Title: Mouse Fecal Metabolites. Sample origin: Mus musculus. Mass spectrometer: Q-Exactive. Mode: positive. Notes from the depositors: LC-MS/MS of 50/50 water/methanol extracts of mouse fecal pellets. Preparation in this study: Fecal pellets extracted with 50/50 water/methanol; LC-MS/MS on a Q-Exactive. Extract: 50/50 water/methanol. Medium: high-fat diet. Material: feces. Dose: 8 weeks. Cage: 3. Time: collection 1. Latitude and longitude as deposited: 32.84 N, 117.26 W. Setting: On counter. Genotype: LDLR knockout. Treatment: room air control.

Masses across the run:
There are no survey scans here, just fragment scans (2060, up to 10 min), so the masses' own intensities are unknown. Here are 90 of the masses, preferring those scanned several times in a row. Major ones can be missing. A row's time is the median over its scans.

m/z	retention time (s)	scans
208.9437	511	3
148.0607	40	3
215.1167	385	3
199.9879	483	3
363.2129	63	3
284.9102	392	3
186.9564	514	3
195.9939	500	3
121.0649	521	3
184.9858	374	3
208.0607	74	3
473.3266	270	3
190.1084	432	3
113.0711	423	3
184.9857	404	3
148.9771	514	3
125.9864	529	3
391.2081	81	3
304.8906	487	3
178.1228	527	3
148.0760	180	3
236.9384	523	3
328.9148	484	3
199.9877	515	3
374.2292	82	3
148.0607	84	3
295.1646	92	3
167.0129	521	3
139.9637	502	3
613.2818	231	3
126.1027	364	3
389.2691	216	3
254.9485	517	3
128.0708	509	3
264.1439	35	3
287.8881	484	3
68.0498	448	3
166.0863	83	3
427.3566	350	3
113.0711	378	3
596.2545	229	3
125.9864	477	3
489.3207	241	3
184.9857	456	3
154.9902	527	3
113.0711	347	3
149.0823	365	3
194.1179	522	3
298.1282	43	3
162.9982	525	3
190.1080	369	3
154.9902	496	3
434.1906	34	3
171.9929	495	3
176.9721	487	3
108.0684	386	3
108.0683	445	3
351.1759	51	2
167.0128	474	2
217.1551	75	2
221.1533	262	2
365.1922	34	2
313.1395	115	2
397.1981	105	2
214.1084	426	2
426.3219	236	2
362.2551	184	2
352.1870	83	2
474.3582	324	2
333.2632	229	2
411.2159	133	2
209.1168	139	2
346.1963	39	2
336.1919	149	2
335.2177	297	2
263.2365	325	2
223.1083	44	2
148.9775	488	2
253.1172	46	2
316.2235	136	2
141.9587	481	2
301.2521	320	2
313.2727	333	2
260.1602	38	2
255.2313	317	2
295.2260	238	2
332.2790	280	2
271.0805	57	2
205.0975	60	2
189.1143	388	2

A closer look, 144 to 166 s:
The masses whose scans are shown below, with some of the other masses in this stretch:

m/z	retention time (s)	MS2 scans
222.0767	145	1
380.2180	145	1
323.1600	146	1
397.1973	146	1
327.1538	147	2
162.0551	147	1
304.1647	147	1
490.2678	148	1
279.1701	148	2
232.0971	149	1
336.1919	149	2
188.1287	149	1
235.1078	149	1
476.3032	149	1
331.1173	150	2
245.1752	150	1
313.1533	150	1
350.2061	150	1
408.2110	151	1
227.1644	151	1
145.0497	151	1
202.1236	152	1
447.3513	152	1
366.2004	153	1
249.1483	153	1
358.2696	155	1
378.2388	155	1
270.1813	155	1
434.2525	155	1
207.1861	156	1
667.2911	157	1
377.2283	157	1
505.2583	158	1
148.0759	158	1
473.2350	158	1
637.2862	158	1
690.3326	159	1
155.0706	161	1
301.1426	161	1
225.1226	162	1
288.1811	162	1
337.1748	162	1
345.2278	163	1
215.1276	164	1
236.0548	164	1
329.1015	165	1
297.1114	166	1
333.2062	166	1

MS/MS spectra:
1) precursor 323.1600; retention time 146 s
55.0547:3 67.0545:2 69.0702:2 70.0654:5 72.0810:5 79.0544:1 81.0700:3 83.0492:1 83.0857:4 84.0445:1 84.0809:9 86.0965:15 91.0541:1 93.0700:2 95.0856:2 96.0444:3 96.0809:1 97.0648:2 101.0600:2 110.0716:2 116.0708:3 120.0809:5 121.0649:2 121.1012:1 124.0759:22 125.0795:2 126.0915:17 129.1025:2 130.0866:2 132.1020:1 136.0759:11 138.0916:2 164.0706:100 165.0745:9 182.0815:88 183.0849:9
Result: Best ion formula, uncertain: C16H23N2O5+. A better scan would help confirm this.
Annotated peaks:
- 70.0654 C4H8N+
- 72.0810 C4H10N+
- 84.0809 C5H10N+
- 86.0965 C5H12N+
- 120.0809 C8H10N+
- 124.0759 C7H10NO+
- 126.0915 C7H12NO+
- 136.0759 C8H10NO+
- 164.0706 C9H10NO2+
- 182.0815 C9H12NO3+

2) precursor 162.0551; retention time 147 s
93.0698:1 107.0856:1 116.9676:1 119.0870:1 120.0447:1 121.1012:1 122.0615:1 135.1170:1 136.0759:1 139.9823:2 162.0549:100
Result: Best ion formula, uncertain: C9H8NO2+.

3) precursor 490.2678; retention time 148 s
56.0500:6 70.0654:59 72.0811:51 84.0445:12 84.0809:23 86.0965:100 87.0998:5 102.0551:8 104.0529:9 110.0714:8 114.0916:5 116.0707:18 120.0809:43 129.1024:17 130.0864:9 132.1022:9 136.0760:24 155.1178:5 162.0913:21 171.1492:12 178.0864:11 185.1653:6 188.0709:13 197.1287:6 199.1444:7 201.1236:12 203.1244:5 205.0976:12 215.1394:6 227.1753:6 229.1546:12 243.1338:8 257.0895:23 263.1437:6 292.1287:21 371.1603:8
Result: Best ion formula, uncertain: C24H36N5O6+. This spectrum alone may not be enough to confirm it.
Annotated peaks:
- 56.0500 C3H6N+
- 70.0654 C4H8N+
- 72.0811 C4H10N+
- 84.0445 C4H6NO+
- 84.0809 C5H10N+
- 86.0965 C5H12N+
- 102.0551 C4H8NO2+
- 110.0714 C5H8N3+
- 114.0916 C6H12NO+
- 116.0707 C5H10NO2+
- 120.0809 C8H10N+
- 129.1024 C6H13N2O+
- 130.0864 C6H12NO2+
- 132.1022 C6H14NO2+
- 136.0760 C8H10NO+
- 155.1178 C8H15N2O+
- 162.0913 C10H12NO+
- 171.1492 C9H19N2O+
- 178.0864 C10H12NO2+
- 185.1653 C10H21N2O+
- 188.0709 C11H10NO2+
- 197.1287 C10H17N2O2+
- 199.1444 C10H19N2O2+
- 201.1236 C9H17N2O3+
- 205.0976 C11H13N2O2+
- 215.1394 C10H19N2O3+
- 227.1753 C12H23N2O2+
- 229.1546 C11H21N2O3+
- 243.1338 C11H19N2O4+
- 257.0895 C9H13N4O5+
- 263.1437 C19H19O+
- 292.1287 C14H18N3O4+
- 371.1603 C20H23N2O5+
Structure candidates for C24H35N5O6 [M+H]+, most likely first:
- CC(C)C(NC(=O)C(Cc1ccccc1)NC(=O)C1CCCN1)C(=O)NC(CCC(N)=O)C(=O)O (in silico), p=12%
- not listed, p=88%

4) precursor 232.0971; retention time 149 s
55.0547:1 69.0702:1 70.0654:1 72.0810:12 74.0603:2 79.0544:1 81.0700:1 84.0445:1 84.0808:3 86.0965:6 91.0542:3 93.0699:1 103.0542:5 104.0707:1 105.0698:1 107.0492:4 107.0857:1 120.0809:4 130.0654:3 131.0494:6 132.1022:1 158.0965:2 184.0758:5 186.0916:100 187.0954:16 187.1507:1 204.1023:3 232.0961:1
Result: Ion formula C13H14NO3+; adduct and structure open.
Annotated peaks:
- 103.0542 C8H7+
- 131.0494 C9H7O+
- 184.0758 C12H10NO+
- 186.0916 C12H12NO+
- 232.0961 precursor
Structure candidates for C13H13NO3 [M+H]+, most likely first:
- O=C(O)C(Cc1ccccc1)N1CC=CC1=O (in silico), p=8%
- 2-(furan-2-ylamino)-3-phenylpropanoic acid, O=C(O)C(Cc1ccccc1)Nc1ccco1, p=4%
- not listed, p=88%

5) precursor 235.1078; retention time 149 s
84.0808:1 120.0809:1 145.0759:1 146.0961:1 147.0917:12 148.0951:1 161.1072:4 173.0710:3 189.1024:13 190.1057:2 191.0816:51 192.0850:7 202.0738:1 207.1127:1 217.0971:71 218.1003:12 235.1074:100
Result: Tentatively 4-(2-hydroxyethyl)-6,7-dimethyl-1H-quinoxaline-2,3-dione, Cc1cc2[nH]c(=O)c(=O)n(CCO)c2cc1C (C12H14N2O3, [M+H]+).
Annotated peaks:
- 147.0917 C9H11N2+
- 161.1072 C10H13N2+
- 189.1024 C11H13N2O+
- 191.0816 C10H11N2O2+
- 217.0971 C12H13N2O2+
- 235.1074 precursor
Structure candidates for C12H14N2O3 [M+H]+, most likely first:
- 4-(2-hydroxyethyl)-6,7-dimethyl-1H-quinoxaline-2,3-dione, Cc1cc2[nH]c(=O)c(=O)n(CCO)c2cc1C, p=56%
- not listed, p=44%

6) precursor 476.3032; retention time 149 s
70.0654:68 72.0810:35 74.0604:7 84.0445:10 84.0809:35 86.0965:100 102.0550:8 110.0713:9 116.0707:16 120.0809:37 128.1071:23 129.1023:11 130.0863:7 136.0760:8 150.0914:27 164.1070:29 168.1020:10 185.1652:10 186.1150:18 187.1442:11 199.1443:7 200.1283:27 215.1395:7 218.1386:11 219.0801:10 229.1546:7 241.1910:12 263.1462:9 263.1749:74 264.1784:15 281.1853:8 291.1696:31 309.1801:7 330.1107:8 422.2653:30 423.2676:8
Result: Small ions: 120.0809 C8H10N+, 116.0707 C5H10NO2+, 102.0550 C4H8NO2+, 86.0965 C5H12N+, 84.0809 C5H10N+, 84.0445 C4H6NO+, 74.0604 C3H8NO+, 72.0810 C4H10N+, 70.0654 C4H8N+. Possible markers: 120.0809 (phenylalanine immonium), 86.0965 (leucine or isoleucine immonium), 84.0809 (lysine or pipecolate immonium).

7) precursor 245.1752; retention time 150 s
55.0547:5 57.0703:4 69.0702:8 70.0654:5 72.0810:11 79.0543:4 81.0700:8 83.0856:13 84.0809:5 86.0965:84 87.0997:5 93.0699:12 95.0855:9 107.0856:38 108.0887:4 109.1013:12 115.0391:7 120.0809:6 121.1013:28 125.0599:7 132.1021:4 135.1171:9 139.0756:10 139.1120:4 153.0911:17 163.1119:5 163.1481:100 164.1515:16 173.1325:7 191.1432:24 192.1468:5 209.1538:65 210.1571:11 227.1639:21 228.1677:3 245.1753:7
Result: Precursor loses H2O to 227.1639, 2 H2O to 209.1538, 3 H2O to 191.1432. Small ions: 120.0809 C8H10N+, 115.0391 C5H7O3+, 109.1013 C8H13+, 95.0855 C7H11+, 86.0965 C5H12N+, 83.0856 C6H11+, 81.0700 C6H9+, 72.0810 C4H10N+, 70.0654 C4H8N+, 69.0702 C5H9+. Possible markers: 86.0965 (leucine or isoleucine immonium).

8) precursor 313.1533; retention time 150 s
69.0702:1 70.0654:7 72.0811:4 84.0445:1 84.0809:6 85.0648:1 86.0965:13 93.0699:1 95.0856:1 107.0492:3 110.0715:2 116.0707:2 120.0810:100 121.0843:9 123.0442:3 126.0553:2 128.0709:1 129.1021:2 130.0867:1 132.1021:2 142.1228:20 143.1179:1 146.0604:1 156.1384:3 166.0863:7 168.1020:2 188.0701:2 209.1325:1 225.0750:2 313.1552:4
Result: [M+H]+ of C18H20N2O3; probably Phe-Phe, NC(Cc1ccccc1)C(=O)NC(Cc1ccccc1)C(=O)O or a near isomer. Class: Carboxylic acids and derivatives.
Annotated peaks:
- 70.0654 C4H8N+
- 72.0811 C4H10N+
- 84.0809 C5H10N+
- 86.0965 C5H12N+
- 120.0810 C8H10N+
- 142.1228 C8H16NO+
- 166.0863 C9H12NO2+
- 313.1552 precursor

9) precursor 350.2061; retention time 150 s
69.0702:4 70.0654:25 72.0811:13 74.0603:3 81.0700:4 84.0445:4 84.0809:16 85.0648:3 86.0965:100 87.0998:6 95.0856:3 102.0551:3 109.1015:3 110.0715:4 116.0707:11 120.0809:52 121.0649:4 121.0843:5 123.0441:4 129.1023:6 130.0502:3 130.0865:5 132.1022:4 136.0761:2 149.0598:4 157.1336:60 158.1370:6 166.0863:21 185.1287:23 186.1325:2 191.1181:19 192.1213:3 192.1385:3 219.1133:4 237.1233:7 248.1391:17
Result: C18H28N3O4+; most likely C18H27N3O4 as [M+H]+. No structure assigned. Class: Polypeptides.
Annotated peaks:
- 70.0654 C4H8N+
- 72.0811 C4H10N+
- 81.0700 C6H9+
- 84.0445 C4H6NO+
- 84.0809 C5H10N+
- 86.0965 C5H12N+
- 116.0707 C5H10NO2+
- 120.0809 C8H10N+
- 129.1023 C6H13N2O+
- 130.0865 C6H12NO2+
- 132.1022 C6H14NO2+
- 149.0598 C9H9O2+
- 157.1336 C8H17N2O+
- 166.0863 C9H12NO2+
- 185.1287 C9H17N2O2+
- 191.1181 C11H15N2O+
- 219.1133 C12H15N2O2+
- 237.1233 C12H17N2O3+
- 248.1391 C13H18N3O2+
Structure candidates for C18H27N3O4 [M+H]+, most likely first:
- Ala-Ile-Phe, CCC(C)C(NC(=O)C(C)N)C(=O)NC(Cc1ccccc1)C(=O)O, p=8%
- Leu-Ala-Phe, CC(C)CC(N)C(=O)NC(C)C(=O)NC(Cc1ccccc1)C(=O)O, p=5%
- not listed, p=87%

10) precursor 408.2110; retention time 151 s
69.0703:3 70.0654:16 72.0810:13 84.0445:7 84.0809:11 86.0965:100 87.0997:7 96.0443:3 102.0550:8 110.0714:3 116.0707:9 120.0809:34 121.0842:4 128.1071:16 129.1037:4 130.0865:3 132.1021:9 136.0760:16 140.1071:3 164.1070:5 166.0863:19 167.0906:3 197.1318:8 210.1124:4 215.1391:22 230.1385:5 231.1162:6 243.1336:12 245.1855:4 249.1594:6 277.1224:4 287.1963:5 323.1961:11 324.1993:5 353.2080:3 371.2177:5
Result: Tentatively Ile-Glu-Phe, CCC(C)C(N)C(=O)NC(CCC(=O)O)C(=O)NC(Cc1ccccc1)C(=O)O or a related isomer (C20H29N3O6, [M+H]+).
Annotated peaks:
- 70.0654 C4H8N+
- 72.0810 C4H10N+
- 84.0445 C4H6NO+
- 84.0809 C5H10N+
- 86.0965 C5H12N+
- 102.0550 C4H8NO2+
- 116.0707 C5H10NO2+
- 120.0809 C8H10N+
- 128.1071 C7H14NO+
- 132.1021 C6H14NO2+
- 136.0760 C8H10NO+
- 164.1070 C10H14NO+
- 166.0863 C9H12NO2+
- 197.1318 C15H17+
- 215.1391 C10H19N2O3+
- 230.1385 C11H20NO4+
- 231.1162 C18H15+
- 243.1336 C11H19N2O4+
- 245.1855 C12H25N2O3+
- 249.1594 C14H21N2O2+
- 277.1224 C19H17O2+
- 287.1963 C14H27N2O4+
- 323.1961 C17H27N2O4+
Structure candidates for C20H29N3O6 [M+H]+, most likely first:
- Ile-Glu-Phe, CCC(C)C(N)C(=O)NC(CCC(=O)O)C(=O)NC(Cc1ccccc1)C(=O)O, p=34%
- Leu-Glu-Phe, CC(C)CC(N)C(=O)NC(CCC(=O)O)C(=O)NC(Cc1ccccc1)C(=O)O, p=9%
- Glu-Ile-Phe, CCC(C)C(NC(=O)C(N)CCC(=O)O)C(=O)NC(Cc1ccccc1)C(=O)O, p=4%
- not listed, p=53%

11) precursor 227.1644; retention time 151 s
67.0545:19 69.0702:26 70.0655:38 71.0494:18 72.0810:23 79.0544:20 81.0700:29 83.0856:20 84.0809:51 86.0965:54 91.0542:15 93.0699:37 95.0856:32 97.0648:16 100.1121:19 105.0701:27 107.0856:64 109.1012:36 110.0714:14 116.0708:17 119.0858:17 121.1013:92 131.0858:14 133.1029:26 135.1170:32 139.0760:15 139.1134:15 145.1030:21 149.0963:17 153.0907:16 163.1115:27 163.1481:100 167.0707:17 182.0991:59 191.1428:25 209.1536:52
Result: Precursor loses H2O to 209.1536, 2 H2O to 191.1428, CH2O2 + H2O to 163.1481. Small ions: 163.1481 C12H19+, 135.1170 C10H15+, 109.1012 C8H13+, 107.0856 C8H11+, 95.0856 C7H11+, 93.0699 C7H9+, 83.0856 C6H11+, 81.0700 C6H9+, 79.0544 C6H7+, 69.0702 C5H9+, 67.0545 C5H7+.

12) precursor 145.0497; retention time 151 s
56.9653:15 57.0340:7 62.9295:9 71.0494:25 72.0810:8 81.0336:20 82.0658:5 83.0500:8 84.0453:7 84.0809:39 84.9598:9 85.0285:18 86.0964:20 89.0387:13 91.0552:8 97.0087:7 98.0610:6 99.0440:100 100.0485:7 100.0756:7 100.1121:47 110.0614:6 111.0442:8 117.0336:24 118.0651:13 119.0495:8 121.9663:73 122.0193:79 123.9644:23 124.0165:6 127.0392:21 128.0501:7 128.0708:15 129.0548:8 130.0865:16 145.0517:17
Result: Precursor loses H2O to 127.0392, CH2O2 to 99.0440, CH2O2 + H2O to 81.0336, C2H2O3 to 71.0494. Small ions: 110.0614 C6H8NO+, 91.0552 C7H7+, 85.0285 C4H5O2+, 84.0453 C4H6NO+, 83.0500 C5H7O+, 82.0658 C5H8N+, 57.0340 C3H5O+.

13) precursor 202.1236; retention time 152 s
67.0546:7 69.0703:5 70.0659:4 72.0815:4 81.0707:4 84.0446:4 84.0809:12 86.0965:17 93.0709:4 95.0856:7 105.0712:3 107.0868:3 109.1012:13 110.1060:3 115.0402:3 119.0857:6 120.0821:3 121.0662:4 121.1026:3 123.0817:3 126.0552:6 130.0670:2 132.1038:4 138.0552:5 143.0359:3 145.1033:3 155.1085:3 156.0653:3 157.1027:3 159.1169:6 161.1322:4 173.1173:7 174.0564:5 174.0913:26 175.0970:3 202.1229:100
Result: Ion formula C13H16NO+; adduct and structure open.
Annotated peaks:
- 67.0546 C5H7+
- 69.0703 C5H9+
- 70.0659 C4H8N+
- 72.0815 C4H10N+
- 81.0707 C6H9+
- 84.0446 C4H6NO+
- 84.0809 C5H10N+
- 86.0965 C5H12N+
- 93.0709 C7H9+
- 95.0856 C7H11+
- 105.0712 C8H9+
- 107.0868 C8H11+
- 109.1012 C8H13+
- 119.0857 C9H11+
- 120.0821 C8H10N+
- 121.0662 C8H9O+
- 123.0817 C8H11O+
- 159.1169 C12H15+
- 174.0913 C11H12NO+
- 202.1229 precursor

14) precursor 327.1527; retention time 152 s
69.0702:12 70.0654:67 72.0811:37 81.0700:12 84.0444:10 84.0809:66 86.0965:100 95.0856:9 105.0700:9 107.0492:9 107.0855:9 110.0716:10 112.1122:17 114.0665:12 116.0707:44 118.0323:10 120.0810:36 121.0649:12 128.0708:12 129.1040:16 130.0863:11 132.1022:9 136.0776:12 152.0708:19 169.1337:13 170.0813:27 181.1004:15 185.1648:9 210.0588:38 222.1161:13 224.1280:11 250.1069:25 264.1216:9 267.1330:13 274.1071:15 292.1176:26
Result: Precursor loses H2O + NH3 to 292.1176, C2H4O2 to 267.1330. Small ions: 120.0810 C8H10N+, 116.0707 C5H10NO2+, 112.1122 C7H14N+, 107.0855 C8H11+, 105.0700 C8H9+, 95.0856 C7H11+, 86.0965 C5H12N+, 84.0809 C5H10N+, 84.0444 C4H6NO+, 81.0700 C6H9+, 72.0811 C4H10N+, 70.0654 C4H8N+, 69.0702 C5H9+. Possible markers: 120.0810 (phenylalanine immonium), 86.0965 (leucine or isoleucine immonium), 84.0809 (lysine or pipecolate immonium).

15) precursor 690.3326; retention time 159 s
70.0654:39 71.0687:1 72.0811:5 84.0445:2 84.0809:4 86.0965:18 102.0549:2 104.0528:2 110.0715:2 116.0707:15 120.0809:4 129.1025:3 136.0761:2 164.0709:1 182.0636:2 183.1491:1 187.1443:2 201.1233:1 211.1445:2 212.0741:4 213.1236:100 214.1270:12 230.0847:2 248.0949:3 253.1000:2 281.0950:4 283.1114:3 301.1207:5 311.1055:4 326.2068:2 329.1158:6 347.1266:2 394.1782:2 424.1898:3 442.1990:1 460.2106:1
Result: Ion formula C30H52N5O11S+; adduct and structure open.
Annotated peaks:
- 70.0654 C4H8N+
- 72.0811 C4H10N+
- 84.0809 C5H10N+
- 86.0965 C5H12N+
- 116.0707 C5H10NO2+
- 120.0809 C8H10N+
- 213.1236 C10H17N2O3+

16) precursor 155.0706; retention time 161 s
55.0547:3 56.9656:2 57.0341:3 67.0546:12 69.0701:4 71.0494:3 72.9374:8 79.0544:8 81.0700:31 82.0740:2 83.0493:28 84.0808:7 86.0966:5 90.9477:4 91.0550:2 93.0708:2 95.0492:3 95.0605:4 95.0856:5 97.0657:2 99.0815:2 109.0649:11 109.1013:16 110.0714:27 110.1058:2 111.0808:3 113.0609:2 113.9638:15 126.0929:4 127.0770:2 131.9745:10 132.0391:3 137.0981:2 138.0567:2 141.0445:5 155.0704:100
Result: Precursor loses CH2O2 to 109.0649, C2H4O2 to 95.0492, C2H2O3 to 81.0700, C3H2O3 to 69.0701. Small ions: 113.0609 C6H9O2+, 99.0815 C6H11O+, 97.0657 C6H9O+, 95.0856 C7H11+, 95.0605 C5H7N2+, 93.0708 C7H9+, 91.0550 C7H7+, 81.0700 C6H9+, 79.0544 C6H7+, 69.0701 C5H9+, 67.0546 C5H7+, 57.0341 C3H5O+, 55.0547 C4H7+.

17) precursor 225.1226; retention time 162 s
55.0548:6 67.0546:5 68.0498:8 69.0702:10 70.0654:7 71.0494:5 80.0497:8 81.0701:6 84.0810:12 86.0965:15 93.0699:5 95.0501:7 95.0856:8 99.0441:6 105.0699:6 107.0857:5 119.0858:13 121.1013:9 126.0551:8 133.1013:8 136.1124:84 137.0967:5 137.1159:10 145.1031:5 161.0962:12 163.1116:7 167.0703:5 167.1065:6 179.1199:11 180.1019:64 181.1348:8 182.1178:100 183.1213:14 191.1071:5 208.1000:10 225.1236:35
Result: C11H17N2O3+; most likely C11H16N2O3 as [M+H]+. No structure assigned.
Annotated peaks:
- 55.0548 C4H7+
- 67.0546 C5H7+
- 68.0498 C4H6N+
- 69.0702 C5H9+
- 70.0654 C4H8N+
- 71.0494 C4H7O+
- 80.0497 C5H6N+
- 81.0701 C6H9+
- 84.0810 C5H10N+
- 86.0965 C5H12N+
- 93.0699 C7H9+
- 95.0501 C6H7O+
- 95.0856 C7H11+
- 99.0441 C5H7O2+
- 105.0699 C8H9+
- 107.0857 C8H11+
- 119.0858 C9H11+
- 126.0551 C6H8NO2+
- 133.1013 C10H13+
- 136.1124 C9H14N+
- 137.0967 C9H13O+
- 167.0703 C9H11O3+
- 167.1065 C10H15O2+
- 180.1019 C10H14NO2+
- 181.1348 C10H17N2O+
- 182.1178 C10H16NO2+
- 225.1236 precursor

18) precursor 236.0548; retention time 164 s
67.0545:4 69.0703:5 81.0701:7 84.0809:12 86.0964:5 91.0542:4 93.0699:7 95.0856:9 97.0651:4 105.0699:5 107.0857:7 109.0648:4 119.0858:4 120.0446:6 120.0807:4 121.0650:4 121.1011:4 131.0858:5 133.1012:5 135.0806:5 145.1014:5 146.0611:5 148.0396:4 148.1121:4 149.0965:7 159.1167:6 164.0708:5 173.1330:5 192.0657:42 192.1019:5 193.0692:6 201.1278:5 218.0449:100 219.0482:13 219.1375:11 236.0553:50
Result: Best ion formula, uncertain: C11H10NO5+.
Annotated peaks:
- 67.0545 C5H7+
- 105.0699 C8H9+
- 120.0446 C7H6NO+
- 120.0807 C8H10N+
- 121.0650 C8H9O+
- 146.0611 C9H8NO+
- 164.0708 C9H10NO2+
- 192.0657 C10H10NO3+
- 218.0449 C11H8NO4+
- 236.0553 precursor
Structure candidates for C11H9NO5 [M+H]+, most likely first:
- 4-[[(Z)-3-carboxyprop-2-enoyl]amino]benzoic acid, O=C(O)C=CC(=O)Nc1ccc(C(=O)O)cc1, p=18%
- not listed, p=82%

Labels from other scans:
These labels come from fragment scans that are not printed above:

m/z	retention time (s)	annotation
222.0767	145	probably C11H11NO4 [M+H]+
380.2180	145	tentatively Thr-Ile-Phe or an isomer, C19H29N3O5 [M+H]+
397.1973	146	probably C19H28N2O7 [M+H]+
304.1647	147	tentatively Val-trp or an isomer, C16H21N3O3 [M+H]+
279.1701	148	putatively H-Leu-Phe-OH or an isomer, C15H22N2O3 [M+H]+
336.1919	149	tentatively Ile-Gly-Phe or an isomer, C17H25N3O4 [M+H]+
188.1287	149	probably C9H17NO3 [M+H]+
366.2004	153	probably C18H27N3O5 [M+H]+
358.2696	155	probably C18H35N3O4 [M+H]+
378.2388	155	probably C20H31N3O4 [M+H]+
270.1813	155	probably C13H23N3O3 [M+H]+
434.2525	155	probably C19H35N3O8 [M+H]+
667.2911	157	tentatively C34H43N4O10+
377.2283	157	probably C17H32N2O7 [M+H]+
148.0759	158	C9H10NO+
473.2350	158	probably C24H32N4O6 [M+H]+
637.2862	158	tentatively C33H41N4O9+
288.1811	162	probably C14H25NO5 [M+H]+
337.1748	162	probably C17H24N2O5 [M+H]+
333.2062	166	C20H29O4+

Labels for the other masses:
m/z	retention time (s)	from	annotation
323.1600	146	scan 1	tentatively C16H23N2O5+
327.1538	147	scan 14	unknown
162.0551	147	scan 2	tentatively C9H8NO2+
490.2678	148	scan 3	tentatively C24H36N5O6+
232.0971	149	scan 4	C13H14NO3+
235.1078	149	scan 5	tentatively 4-(2-hydroxyethyl)-6,7-dimethyl-1H-quinoxaline-2,3-dione, C12H14N2O3 [M+H]+
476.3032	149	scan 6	unknown
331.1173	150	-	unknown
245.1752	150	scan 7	unknown
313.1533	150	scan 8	likely Phe-Phe or an isomer, C18H20N2O3 [M+H]+
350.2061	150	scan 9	probably C18H27N3O4 [M+H]+
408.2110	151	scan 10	tentatively Ile-Glu-Phe or an isomer, C20H29N3O6 [M+H]+
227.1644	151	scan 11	unknown
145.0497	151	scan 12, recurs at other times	unknown (perhaps background, or a peak's tail)
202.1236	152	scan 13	C13H16NO+
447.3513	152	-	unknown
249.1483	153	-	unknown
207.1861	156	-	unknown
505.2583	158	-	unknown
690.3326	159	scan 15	C30H52N5O11S+
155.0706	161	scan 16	unknown
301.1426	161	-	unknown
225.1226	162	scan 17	probably C11H16N2O3 [M+H]+
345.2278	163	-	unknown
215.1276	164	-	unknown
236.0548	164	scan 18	tentatively C11H10NO5+
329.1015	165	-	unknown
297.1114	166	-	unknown